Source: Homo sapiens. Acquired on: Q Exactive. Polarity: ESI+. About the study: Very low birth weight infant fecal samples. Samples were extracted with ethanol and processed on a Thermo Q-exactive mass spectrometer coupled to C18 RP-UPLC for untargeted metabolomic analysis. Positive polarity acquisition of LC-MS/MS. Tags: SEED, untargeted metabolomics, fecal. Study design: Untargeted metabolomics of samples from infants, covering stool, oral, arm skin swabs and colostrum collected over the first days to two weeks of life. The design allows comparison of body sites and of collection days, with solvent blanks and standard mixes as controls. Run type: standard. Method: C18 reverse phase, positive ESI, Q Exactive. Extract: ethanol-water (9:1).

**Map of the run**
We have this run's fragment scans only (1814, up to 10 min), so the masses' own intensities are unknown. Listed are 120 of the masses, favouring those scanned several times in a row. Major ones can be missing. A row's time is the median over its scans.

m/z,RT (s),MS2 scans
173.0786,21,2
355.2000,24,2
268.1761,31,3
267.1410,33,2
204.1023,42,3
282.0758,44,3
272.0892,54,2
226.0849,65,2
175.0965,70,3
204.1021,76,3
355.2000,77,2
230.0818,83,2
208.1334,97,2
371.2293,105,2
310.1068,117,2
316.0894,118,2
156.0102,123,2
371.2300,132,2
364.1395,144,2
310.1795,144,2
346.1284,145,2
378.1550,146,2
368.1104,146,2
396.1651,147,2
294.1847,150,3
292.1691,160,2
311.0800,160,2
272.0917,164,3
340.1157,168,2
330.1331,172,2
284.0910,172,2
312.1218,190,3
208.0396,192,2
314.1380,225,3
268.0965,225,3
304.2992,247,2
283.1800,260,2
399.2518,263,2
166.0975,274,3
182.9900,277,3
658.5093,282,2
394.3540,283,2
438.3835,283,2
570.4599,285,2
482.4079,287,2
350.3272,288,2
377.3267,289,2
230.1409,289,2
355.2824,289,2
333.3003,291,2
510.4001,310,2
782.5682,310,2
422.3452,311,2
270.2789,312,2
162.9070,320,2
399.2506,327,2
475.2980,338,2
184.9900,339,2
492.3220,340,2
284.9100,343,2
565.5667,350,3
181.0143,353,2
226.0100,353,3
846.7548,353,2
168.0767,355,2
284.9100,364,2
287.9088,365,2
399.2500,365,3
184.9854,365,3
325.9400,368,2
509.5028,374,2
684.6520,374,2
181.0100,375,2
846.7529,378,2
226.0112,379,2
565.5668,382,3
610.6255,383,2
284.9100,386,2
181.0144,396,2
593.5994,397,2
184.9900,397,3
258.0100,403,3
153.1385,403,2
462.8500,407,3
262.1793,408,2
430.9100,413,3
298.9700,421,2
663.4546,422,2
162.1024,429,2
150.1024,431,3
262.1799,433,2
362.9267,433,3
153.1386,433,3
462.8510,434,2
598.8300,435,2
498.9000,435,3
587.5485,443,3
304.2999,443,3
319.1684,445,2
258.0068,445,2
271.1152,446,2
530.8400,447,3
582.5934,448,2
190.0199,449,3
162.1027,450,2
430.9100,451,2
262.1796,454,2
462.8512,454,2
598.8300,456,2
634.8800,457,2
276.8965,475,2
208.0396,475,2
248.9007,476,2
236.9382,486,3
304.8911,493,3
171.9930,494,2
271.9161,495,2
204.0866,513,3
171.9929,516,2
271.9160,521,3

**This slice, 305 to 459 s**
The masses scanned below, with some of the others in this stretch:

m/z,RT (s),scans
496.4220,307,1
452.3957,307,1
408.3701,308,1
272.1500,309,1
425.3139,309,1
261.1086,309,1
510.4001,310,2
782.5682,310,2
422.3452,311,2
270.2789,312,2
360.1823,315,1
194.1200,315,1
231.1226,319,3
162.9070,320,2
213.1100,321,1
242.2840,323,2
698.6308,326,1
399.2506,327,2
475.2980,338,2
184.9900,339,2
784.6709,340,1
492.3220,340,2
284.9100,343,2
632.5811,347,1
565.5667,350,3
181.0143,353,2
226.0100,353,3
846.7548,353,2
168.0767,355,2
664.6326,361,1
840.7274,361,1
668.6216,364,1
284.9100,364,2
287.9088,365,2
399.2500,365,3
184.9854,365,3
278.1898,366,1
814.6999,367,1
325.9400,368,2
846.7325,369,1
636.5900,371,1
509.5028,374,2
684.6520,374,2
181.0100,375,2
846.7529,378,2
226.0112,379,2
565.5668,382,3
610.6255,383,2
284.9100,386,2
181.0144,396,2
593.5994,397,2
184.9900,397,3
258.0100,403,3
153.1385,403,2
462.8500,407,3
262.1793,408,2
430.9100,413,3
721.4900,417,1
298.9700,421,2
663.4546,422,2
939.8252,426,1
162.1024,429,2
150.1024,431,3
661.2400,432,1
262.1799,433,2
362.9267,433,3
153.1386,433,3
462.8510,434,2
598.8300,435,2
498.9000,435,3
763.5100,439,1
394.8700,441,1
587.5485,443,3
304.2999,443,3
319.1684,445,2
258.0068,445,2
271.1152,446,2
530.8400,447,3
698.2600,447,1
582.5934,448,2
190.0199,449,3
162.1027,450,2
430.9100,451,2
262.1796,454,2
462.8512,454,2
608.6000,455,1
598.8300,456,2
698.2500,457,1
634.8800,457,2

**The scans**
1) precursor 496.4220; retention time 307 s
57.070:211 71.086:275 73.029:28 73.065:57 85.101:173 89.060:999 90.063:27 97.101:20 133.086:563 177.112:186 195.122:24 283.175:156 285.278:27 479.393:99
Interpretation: Tentatively 3,6,9,12,15,18-Hexaoxadotriacontan-1-ol, CCCCCCCCCCCCCCOCCOCCOCCOCCOCCOCCO or a related isomer (C26H54O7, [M+NH4]+). (p = 0.59). Likely class: Organooxygen compounds.
Peak assignments: m/z 479.393 C26H55O7+ | m/z 283.175 C12H27O7+ | m/z 85.101 C6H13+ | m/z 73.065 C4H9O+ | m/z 71.086 C5H11+ | m/z 57.070 C4H9+

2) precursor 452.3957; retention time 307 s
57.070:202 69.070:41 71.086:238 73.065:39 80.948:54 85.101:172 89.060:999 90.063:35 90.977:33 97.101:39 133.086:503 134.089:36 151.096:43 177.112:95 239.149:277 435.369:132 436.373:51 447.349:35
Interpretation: Tentatively CCCCCCCCCCCCCCOCCOCCOCCOCCOCCO or a related isomer (C24H50O6, [M+NH4]+). (p = 0.55).
Peak assignments: m/z 435.369 C24H51O6+ | m/z 239.149 C10H23O6+ | m/z 151.096 C6H15O4+ | m/z 85.101 C6H13+ | m/z 71.086 C5H11+ | m/z 69.070 C5H9+ | m/z 57.070 C4H9+

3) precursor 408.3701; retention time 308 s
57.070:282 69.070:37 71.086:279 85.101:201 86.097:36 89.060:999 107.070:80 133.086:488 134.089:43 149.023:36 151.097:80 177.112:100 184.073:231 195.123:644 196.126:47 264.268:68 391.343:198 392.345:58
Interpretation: Tentatively 2-[2-[2-(2-tetradecoxyethoxy)ethoxy]ethoxy]ethanol, CCCCCCCCCCCCCCOCCOCCOCCOCCO or a related isomer (C22H46O5, [M+NH4]+). (p = 0.69).
Peak assignments: m/z 391.343 C22H47O5+ | m/z 195.123 C8H19O5+ | m/z 151.097 C6H15O4+ | m/z 107.070 C4H11O3+ | m/z 85.101 C6H13+ | m/z 71.086 C5H11+ | m/z 57.070 C4H9+

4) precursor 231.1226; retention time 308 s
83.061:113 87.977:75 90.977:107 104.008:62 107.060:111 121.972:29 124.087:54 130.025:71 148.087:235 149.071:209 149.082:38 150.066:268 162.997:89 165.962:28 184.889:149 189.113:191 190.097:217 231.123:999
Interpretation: Tentative composition C12H15N4O+. (p = 0.64).
Peak assignments: m/z 231.123 precursor | m/z 190.097 C10H12N3O+ | m/z 189.113 C10H13N4+ | m/z 150.066 C7H8N3O+ | m/z 149.082 C7H9N4+ | m/z 149.071 C8H9N2O+ | m/z 148.087 C8H10N3+ | m/z 124.087 C6H10N3+ | m/z 107.060 C6H7N2+ | m/z 83.061 C4H7N2+

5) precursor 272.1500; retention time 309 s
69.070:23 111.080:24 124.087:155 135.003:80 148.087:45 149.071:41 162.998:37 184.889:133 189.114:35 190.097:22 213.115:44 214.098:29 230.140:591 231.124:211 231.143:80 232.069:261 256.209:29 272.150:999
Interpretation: Tentative composition C14H18N5O+. Another ion of the same compound would help confirm this. (p = 0.87).
Peak assignments: m/z 272.150 precursor | m/z 231.124 C12H15N4O+ | m/z 230.140 C12H16N5+ | m/z 214.098 C12H12N3O+ | m/z 213.115 C12H13N4+ | m/z 189.114 C10H13N4+ | m/z 149.071 C8H9N2O+ | m/z 148.087 C8H10N3+ | m/z 124.087 C6H10N3+ | m/z 111.080 C7H11O+

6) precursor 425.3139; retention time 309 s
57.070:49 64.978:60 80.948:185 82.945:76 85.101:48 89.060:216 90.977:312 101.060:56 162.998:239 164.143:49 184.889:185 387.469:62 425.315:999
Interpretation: The ion is C25H42N2NaO2+. Another ion of the same compound would help confirm this.

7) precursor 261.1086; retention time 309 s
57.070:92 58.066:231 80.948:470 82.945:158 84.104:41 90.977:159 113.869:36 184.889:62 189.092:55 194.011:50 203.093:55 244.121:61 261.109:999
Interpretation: Small ions: 58.066 C3H8N+, 57.070 C4H9+. No formula scored well. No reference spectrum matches.

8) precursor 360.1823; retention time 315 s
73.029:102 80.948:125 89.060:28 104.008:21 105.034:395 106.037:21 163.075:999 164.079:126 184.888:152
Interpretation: [M+NH4]+ of C20H22O5; best candidate, uncertain: Di(propylene glycol) dibenzoate, CC(COCC(C)OC(=O)c1ccccc1)OC(=O)c1ccccc1. (p = 0.61).
Structure candidates for C20H22O5 [M+NH4]+, most likely first: 0.61 Di(propylene glycol) dibenzoate, CC(COCC(C)OC(=O)c1ccccc1)OC(=O)c1ccccc1 | 0.14 2-(2-benzoyloxypropoxy)propyl benzoate, CC(COC(=O)c1ccccc1)OCC(C)OC(=O)c1ccccc1 | 0.06 2-(1-benzoyloxypropan-2-yloxy)propyl benzoate, CC(COC(=O)c1ccccc1)OC(C)COC(=O)c1ccccc1 | 0.04 3-(3-benzoyloxypropoxy)propyl benzoate, O=C(OCCCOCCCOC(=O)c1ccccc1)c1ccccc1 | 0.15 none of these
Peak assignments: m/z 163.075 C10H11O2+ | m/z 105.034 C7H5O+ | m/z 73.029 C3H5O2+

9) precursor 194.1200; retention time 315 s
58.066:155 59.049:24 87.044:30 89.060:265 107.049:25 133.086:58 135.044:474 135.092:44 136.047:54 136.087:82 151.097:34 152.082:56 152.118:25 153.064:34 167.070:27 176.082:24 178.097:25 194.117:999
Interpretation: Likely formula C11H15NO2 ([M+H]+, ion C11H16NO2+). (p = 0.84).
Peak assignments: m/z 194.117 precursor | m/z 135.044 C8H7O2+ | m/z 107.049 C7H7O+ | m/z 87.044 C4H7O2+ | m/z 59.049 C3H7O+ | m/z 58.066 C3H8N+

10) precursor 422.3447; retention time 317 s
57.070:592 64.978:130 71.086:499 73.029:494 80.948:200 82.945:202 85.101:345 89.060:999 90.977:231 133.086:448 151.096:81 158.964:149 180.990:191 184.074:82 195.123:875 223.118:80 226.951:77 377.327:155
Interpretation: Tentative composition C22H48NO6+. A better scan would help confirm this. (p = 0.69).
Structure candidates for C22H44O6 [M+NH4]+, most likely first: 0.13 CCCCCCCCCCCCCOCCOCCOCCOCCOC=O (in silico) | 0.87 none of these
Peak assignments: m/z 377.327 C21H45O5+ | m/z 223.118 C9H19O6+ | m/z 195.123 C8H19O5+ | m/z 151.096 C6H15O4+ | m/z 85.101 C6H13+ | m/z 73.029 C3H5O2+ | m/z 71.086 C5H11+ | m/z 57.070 C4H9+

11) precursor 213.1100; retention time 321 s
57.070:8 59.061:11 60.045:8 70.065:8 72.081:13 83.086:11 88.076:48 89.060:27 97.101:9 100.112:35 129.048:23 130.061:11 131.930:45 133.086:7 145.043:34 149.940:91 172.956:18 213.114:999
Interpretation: Small ions: 97.101 C7H13+, 89.060 C4H9O2+, 88.076 C4H10NO+, 83.086 C6H11+, 72.081 C4H10N+, 70.065 C4H8N+, 60.045 C2H6NO+, 59.061 C2H7N2+, 57.070 C4H9+. No formula scored well. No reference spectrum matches.

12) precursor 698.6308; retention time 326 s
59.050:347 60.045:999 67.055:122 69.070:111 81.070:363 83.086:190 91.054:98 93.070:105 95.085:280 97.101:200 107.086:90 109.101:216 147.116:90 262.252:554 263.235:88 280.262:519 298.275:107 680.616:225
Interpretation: Tentative composition C42H84NO6+. (p = 0.61).
Peak assignments: m/z 680.616 C42H82NO5+ | m/z 298.275 C18H36NO2+ | m/z 280.262 C18H34NO+ | m/z 263.235 C18H31O+ | m/z 262.252 C18H32N+ | m/z 147.116 C11H15+ | m/z 109.101 C8H13+ | m/z 107.086 C8H11+ | m/z 97.101 C7H13+ | m/z 95.085 C7H11+ | m/z 93.070 C7H9+ | m/z 91.054 C7H7+ | m/z 83.086 C6H11+ | m/z 81.070 C6H9+ | m/z 69.070 C5H9+ | m/z 67.055 C5H7+ | m/z 60.045 C2H6NO+ | m/z 59.050 C3H7O+

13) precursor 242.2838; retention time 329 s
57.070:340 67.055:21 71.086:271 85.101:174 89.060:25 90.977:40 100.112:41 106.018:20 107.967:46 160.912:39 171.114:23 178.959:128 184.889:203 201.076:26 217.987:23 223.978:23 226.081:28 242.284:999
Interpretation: The ion is C16H36N+. (p = 0.97). Likely class: Organonitrogen compounds. A better scan would help confirm this.
Peak assignments: m/z 242.284 precursor | m/z 100.112 C6H14N+ | m/z 85.101 C6H13+ | m/z 71.086 C5H11+ | m/z 57.070 C4H9+

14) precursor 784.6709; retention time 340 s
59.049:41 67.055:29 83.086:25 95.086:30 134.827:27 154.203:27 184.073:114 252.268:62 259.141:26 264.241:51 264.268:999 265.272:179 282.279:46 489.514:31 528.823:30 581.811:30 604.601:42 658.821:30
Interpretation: A weak lead: HexCer 40:1;O2, C46H89NO8, [M+H]+. A better scan would help confirm this. (p = 0.60).
Peak assignments: m/z 604.601 C40H78NO2+ | m/z 282.279 C18H36NO+ | m/z 264.268 C18H34N+ | m/z 252.268 C17H34N+ | m/z 59.049 C3H7O+

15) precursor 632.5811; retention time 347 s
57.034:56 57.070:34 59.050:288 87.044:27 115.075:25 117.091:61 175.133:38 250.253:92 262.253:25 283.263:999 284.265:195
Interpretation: Tentative composition C37H78NO6+. (p = 0.51).
Structure candidates for C37H74O6 [M+NH4]+, most likely first: 0.27 CCCCCCCCCCCCCCCC(=O)OCCOCCOCCOCCOCCCCCCCCCCCCC | 0.73 none of these
Peak assignments: m/z 283.263 C18H35O2+ | m/z 250.253 C17H32N+ | m/z 117.091 C6H13O2+ | m/z 59.050 C3H7O+ | m/z 57.034 C3H5O+

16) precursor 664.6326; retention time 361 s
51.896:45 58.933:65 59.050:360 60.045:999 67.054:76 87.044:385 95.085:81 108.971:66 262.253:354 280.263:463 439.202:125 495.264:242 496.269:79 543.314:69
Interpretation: Small ions: 95.085 C7H11+, 87.044 C4H7O2+, 67.054 C5H7+, 60.045 C2H6NO+, 59.050 C3H7O+. Tentative formulas, best first: C41H82N3O3+, score 0.16. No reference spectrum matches.

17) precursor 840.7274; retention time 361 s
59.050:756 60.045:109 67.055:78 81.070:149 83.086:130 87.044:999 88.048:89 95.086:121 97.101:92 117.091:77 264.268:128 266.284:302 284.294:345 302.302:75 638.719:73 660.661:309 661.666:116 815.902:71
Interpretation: Likely the lipid HexCer 44:1;O2 (C50H97NO8, [M+H]+). (p = 0.80).
Peak assignments: m/z 660.661 C44H86NO2+ | m/z 284.294 C18H38NO+ | m/z 266.284 C18H36N+ | m/z 264.268 C18H34N+ | m/z 117.091 C6H13O2+ | m/z 97.101 C7H13+ | m/z 95.086 C7H11+ | m/z 87.044 C4H7O2+ | m/z 83.086 C6H11+ | m/z 81.070 C6H9+ | m/z 67.055 C5H7+ | m/z 60.045 C2H6NO+ | m/z 59.050 C3H7O+

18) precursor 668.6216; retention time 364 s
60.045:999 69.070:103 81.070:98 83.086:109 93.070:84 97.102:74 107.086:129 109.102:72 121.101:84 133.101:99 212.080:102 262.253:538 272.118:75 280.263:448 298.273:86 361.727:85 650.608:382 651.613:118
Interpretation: Likely formula C41H81NO5 ([M+H]+, ion C41H82NO5+). (p = 0.83).
Peak assignments: m/z 650.608 C41H80NO4+ | m/z 298.273 C18H36NO2+ | m/z 280.263 C18H34NO+ | m/z 262.253 C18H32N+ | m/z 133.101 C10H13+ | m/z 121.101 C9H13+ | m/z 109.102 C8H13+ | m/z 107.086 C8H11+ | m/z 97.102 C7H13+ | m/z 93.070 C7H9+ | m/z 83.086 C6H11+ | m/z 81.070 C6H9+ | m/z 69.070 C5H9+ | m/z 60.045 C2H6NO+

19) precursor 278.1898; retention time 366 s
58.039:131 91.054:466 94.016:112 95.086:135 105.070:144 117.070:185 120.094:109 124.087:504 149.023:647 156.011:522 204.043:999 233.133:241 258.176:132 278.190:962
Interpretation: The ion is C20H24N+. Much of the strong signal is not assigned to this ion.

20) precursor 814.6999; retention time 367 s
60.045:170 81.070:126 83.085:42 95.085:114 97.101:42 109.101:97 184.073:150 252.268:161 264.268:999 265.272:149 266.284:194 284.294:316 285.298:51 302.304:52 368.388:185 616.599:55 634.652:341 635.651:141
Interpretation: Small ions: 109.101 C8H13+, 95.085 C7H11+, 81.070 C6H9+, 60.045 C2H6NO+. No formula scored well. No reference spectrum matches.

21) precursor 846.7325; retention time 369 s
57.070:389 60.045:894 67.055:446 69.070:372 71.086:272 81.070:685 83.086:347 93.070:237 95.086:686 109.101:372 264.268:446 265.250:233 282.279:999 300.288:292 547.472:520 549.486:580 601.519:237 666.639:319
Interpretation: Small ions: 109.101 C8H13+, 95.086 C7H11+, 93.070 C7H9+, 83.086 C6H11+, 81.070 C6H9+, 71.086 C5H11+, 69.070 C5H9+, 67.055 C5H7+, 60.045 C2H6NO+, 57.070 C4H9+. No formula scored well. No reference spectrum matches.

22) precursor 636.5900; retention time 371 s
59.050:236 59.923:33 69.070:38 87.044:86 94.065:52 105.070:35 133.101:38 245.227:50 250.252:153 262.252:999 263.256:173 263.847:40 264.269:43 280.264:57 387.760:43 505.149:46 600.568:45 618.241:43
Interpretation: Likely formula C40H77NO4 ([M+H]+, ion C40H78NO4+). (p = 0.96).
Peak assignments: m/z 600.568 C40H74NO2+ | m/z 280.264 C18H34NO+ | m/z 264.269 C18H34N+ | m/z 262.252 C18H32N+ | m/z 250.252 C17H32N+ | m/z 245.227 C18H29+ | m/z 94.065 C6H8N+ | m/z 87.044 C4H7O2+ | m/z 59.050 C3H7O+

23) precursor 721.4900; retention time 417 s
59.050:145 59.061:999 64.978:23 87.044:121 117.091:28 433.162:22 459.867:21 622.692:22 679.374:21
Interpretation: Small ions: 87.044 C4H7O2+, 59.061 C2H7N2+, 59.050 C3H7O+. No formula scored well. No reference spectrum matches.

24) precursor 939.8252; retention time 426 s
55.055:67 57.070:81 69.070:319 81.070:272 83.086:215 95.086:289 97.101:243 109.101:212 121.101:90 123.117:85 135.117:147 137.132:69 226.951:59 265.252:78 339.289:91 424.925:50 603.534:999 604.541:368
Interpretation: Small ions: 135.117 C10H15+, 123.117 C9H15+, 121.101 C9H13+, 109.101 C8H13+, 97.101 C7H13+, 95.086 C7H11+, 83.086 C6H11+, 81.070 C6H9+, 69.070 C5H9+, 57.070 C4H9+, 55.055 C4H7+. No formula scored well. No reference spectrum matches.

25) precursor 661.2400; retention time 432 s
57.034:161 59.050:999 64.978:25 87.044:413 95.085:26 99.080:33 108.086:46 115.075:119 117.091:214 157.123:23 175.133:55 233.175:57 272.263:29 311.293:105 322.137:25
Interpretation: Small ions: 87.044 C4H7O2+, 59.050 C3H7O+, 57.034 C3H5O+. Tentative formulas, best first: C33H42O12P+, score 0.12. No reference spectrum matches.

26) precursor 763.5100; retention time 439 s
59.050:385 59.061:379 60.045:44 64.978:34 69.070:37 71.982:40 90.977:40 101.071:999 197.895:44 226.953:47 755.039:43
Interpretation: Small ions: 101.071 C4H9N2O+, 59.061 C2H7N2+, 59.050 C3H7O+. No formula scored well. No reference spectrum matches.

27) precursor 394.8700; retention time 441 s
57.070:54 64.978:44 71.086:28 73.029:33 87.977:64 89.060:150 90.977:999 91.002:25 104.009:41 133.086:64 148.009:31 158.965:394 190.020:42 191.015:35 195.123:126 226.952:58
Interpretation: Reads as inorganic or metal-containing ion. (p = 0.80)

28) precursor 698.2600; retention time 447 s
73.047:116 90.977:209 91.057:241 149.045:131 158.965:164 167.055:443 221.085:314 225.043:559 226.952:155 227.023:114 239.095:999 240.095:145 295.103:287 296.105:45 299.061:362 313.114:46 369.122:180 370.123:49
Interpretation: Reads as siloxane background ion. (p = 0.95)

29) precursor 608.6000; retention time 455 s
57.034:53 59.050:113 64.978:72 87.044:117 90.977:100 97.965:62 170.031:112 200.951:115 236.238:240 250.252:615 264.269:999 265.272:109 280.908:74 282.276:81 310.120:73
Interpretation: Likely formula C39H77NO3 ([M+H]+, ion C39H78NO3+). A better scan would help confirm this. (p = 0.86).
Peak assignments: m/z 264.269 C18H34N+ | m/z 250.252 C17H32N+ | m/z 236.238 C16H30N+ | m/z 87.044 C4H7O2+ | m/z 59.050 C3H7O+ | m/z 57.034 C3H5O+

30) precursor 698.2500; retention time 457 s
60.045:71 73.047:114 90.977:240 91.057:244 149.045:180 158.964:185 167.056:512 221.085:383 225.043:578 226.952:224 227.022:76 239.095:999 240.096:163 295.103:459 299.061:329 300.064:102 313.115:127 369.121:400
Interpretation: Reads as siloxane background ion. (p = 0.95)

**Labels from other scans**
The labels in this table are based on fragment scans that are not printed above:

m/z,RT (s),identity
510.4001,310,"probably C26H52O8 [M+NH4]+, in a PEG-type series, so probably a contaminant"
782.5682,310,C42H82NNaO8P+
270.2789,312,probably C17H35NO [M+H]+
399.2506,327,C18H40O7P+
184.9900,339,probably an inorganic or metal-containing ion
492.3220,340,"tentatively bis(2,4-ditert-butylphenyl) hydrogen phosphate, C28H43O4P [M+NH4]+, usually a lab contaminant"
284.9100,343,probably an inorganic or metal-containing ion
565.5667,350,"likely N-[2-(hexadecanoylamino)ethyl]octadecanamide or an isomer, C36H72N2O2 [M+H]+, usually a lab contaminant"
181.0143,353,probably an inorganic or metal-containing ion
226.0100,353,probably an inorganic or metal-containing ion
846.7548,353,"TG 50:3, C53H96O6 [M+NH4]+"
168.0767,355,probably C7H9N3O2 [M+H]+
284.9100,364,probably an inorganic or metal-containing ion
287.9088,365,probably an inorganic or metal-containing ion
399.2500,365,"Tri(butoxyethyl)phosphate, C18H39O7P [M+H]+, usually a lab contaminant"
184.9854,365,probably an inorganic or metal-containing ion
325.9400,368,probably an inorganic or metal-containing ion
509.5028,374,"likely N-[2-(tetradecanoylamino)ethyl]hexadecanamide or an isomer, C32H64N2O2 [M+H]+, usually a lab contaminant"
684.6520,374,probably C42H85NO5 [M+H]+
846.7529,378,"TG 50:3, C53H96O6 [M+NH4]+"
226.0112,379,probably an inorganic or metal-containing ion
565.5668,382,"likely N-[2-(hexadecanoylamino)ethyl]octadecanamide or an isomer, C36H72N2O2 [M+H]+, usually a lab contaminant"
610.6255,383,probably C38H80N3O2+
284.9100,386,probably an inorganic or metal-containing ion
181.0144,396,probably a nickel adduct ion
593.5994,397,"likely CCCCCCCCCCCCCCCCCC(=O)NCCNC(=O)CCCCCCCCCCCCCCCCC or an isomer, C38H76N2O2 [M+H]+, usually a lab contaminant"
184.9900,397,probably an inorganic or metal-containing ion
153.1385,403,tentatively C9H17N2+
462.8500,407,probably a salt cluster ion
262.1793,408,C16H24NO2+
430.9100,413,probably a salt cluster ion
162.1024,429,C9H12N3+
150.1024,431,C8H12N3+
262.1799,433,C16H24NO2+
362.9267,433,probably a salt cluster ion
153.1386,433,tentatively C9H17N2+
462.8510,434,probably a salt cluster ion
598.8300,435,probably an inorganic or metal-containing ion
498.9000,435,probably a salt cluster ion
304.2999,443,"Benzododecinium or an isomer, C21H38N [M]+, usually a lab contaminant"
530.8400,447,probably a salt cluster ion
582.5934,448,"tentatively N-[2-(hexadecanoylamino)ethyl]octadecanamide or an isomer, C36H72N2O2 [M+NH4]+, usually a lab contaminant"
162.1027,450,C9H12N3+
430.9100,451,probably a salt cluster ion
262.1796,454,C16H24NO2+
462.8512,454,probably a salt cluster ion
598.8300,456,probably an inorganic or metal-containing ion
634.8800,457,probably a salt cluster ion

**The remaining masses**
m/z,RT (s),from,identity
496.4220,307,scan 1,"tentatively 3,6,9,12,15,18-Hexaoxadotriacontan-1-ol or an isomer, C26H54O7 [M+NH4]+, usually a lab contaminant"
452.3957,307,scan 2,"tentatively CCCCCCCCCCCCCCOCCOCCOCCOCCOCCO or an isomer, C24H50O6 [M+NH4]+, usually a lab contaminant"
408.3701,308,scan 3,"tentatively 2-[2-[2-(2-tetradecoxyethoxy)ethoxy]ethoxy]ethanol or an isomer, C22H46O5 [M+NH4]+, usually a lab contaminant"
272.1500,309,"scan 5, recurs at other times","tentatively C14H18N5O+ (perhaps background, or a peak's tail)"
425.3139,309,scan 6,probably C25H42N2NaO2+
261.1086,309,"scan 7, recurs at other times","unlabelled (perhaps background, or a peak's tail)"
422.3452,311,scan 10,"tentatively C22H48NO6+, in a PEG-type series, so probably a contaminant"
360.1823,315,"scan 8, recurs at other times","tentatively Di(propylene glycol) dibenzoate, C20H22O5 [M+NH4]+, usually a lab contaminant (perhaps background, or a peak's tail)"
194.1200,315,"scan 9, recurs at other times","probably C11H15NO2 [M+H]+ (perhaps background, or a peak's tail)"
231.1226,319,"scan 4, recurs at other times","tentatively C12H15N4O+ (perhaps background, or a peak's tail)"
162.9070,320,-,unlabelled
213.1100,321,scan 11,unlabelled
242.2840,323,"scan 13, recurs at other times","probably C16H36N+ (perhaps background, or a peak's tail)"
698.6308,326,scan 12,tentatively C42H84NO6+
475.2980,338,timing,"probably [M+H]+ of the molecule that gives 492.3220 (C28H43O4P), usually a lab contaminant"
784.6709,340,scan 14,"tentatively HexCer 40:1;O2, C46H89NO8 [M+H]+"
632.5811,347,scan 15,tentatively C37H78NO6+
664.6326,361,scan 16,unlabelled
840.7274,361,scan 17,"likely HexCer 44:1;O2, C50H97NO8 [M+H]+"
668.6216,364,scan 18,probably C41H81NO5 [M+H]+
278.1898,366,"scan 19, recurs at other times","probably C20H24N+ (the spectrum may be mixed) (perhaps background, or a peak's tail)"
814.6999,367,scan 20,unlabelled
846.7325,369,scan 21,unlabelled
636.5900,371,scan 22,probably C40H77NO4 [M+H]+
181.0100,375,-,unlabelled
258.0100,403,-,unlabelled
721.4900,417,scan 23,unlabelled
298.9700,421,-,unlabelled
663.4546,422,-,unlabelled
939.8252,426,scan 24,unlabelled
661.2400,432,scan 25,unlabelled
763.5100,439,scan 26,unlabelled
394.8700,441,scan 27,probably an inorganic or metal-containing ion
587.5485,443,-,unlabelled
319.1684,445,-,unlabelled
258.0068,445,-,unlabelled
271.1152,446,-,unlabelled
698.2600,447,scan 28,probably a siloxane background ion
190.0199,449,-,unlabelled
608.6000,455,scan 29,probably C39H77NO3 [M+H]+
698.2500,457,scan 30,probably a siloxane background ion

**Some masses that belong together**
- At 340 s, 2 masses probably come from one molecule, tentatively bis(2,4-ditert-butylphenyl) hydrogen phosphate (C28H43O4P), usually a lab contaminant: 492.3220 [M+NH4]+ and 475.2980 [M+H]+.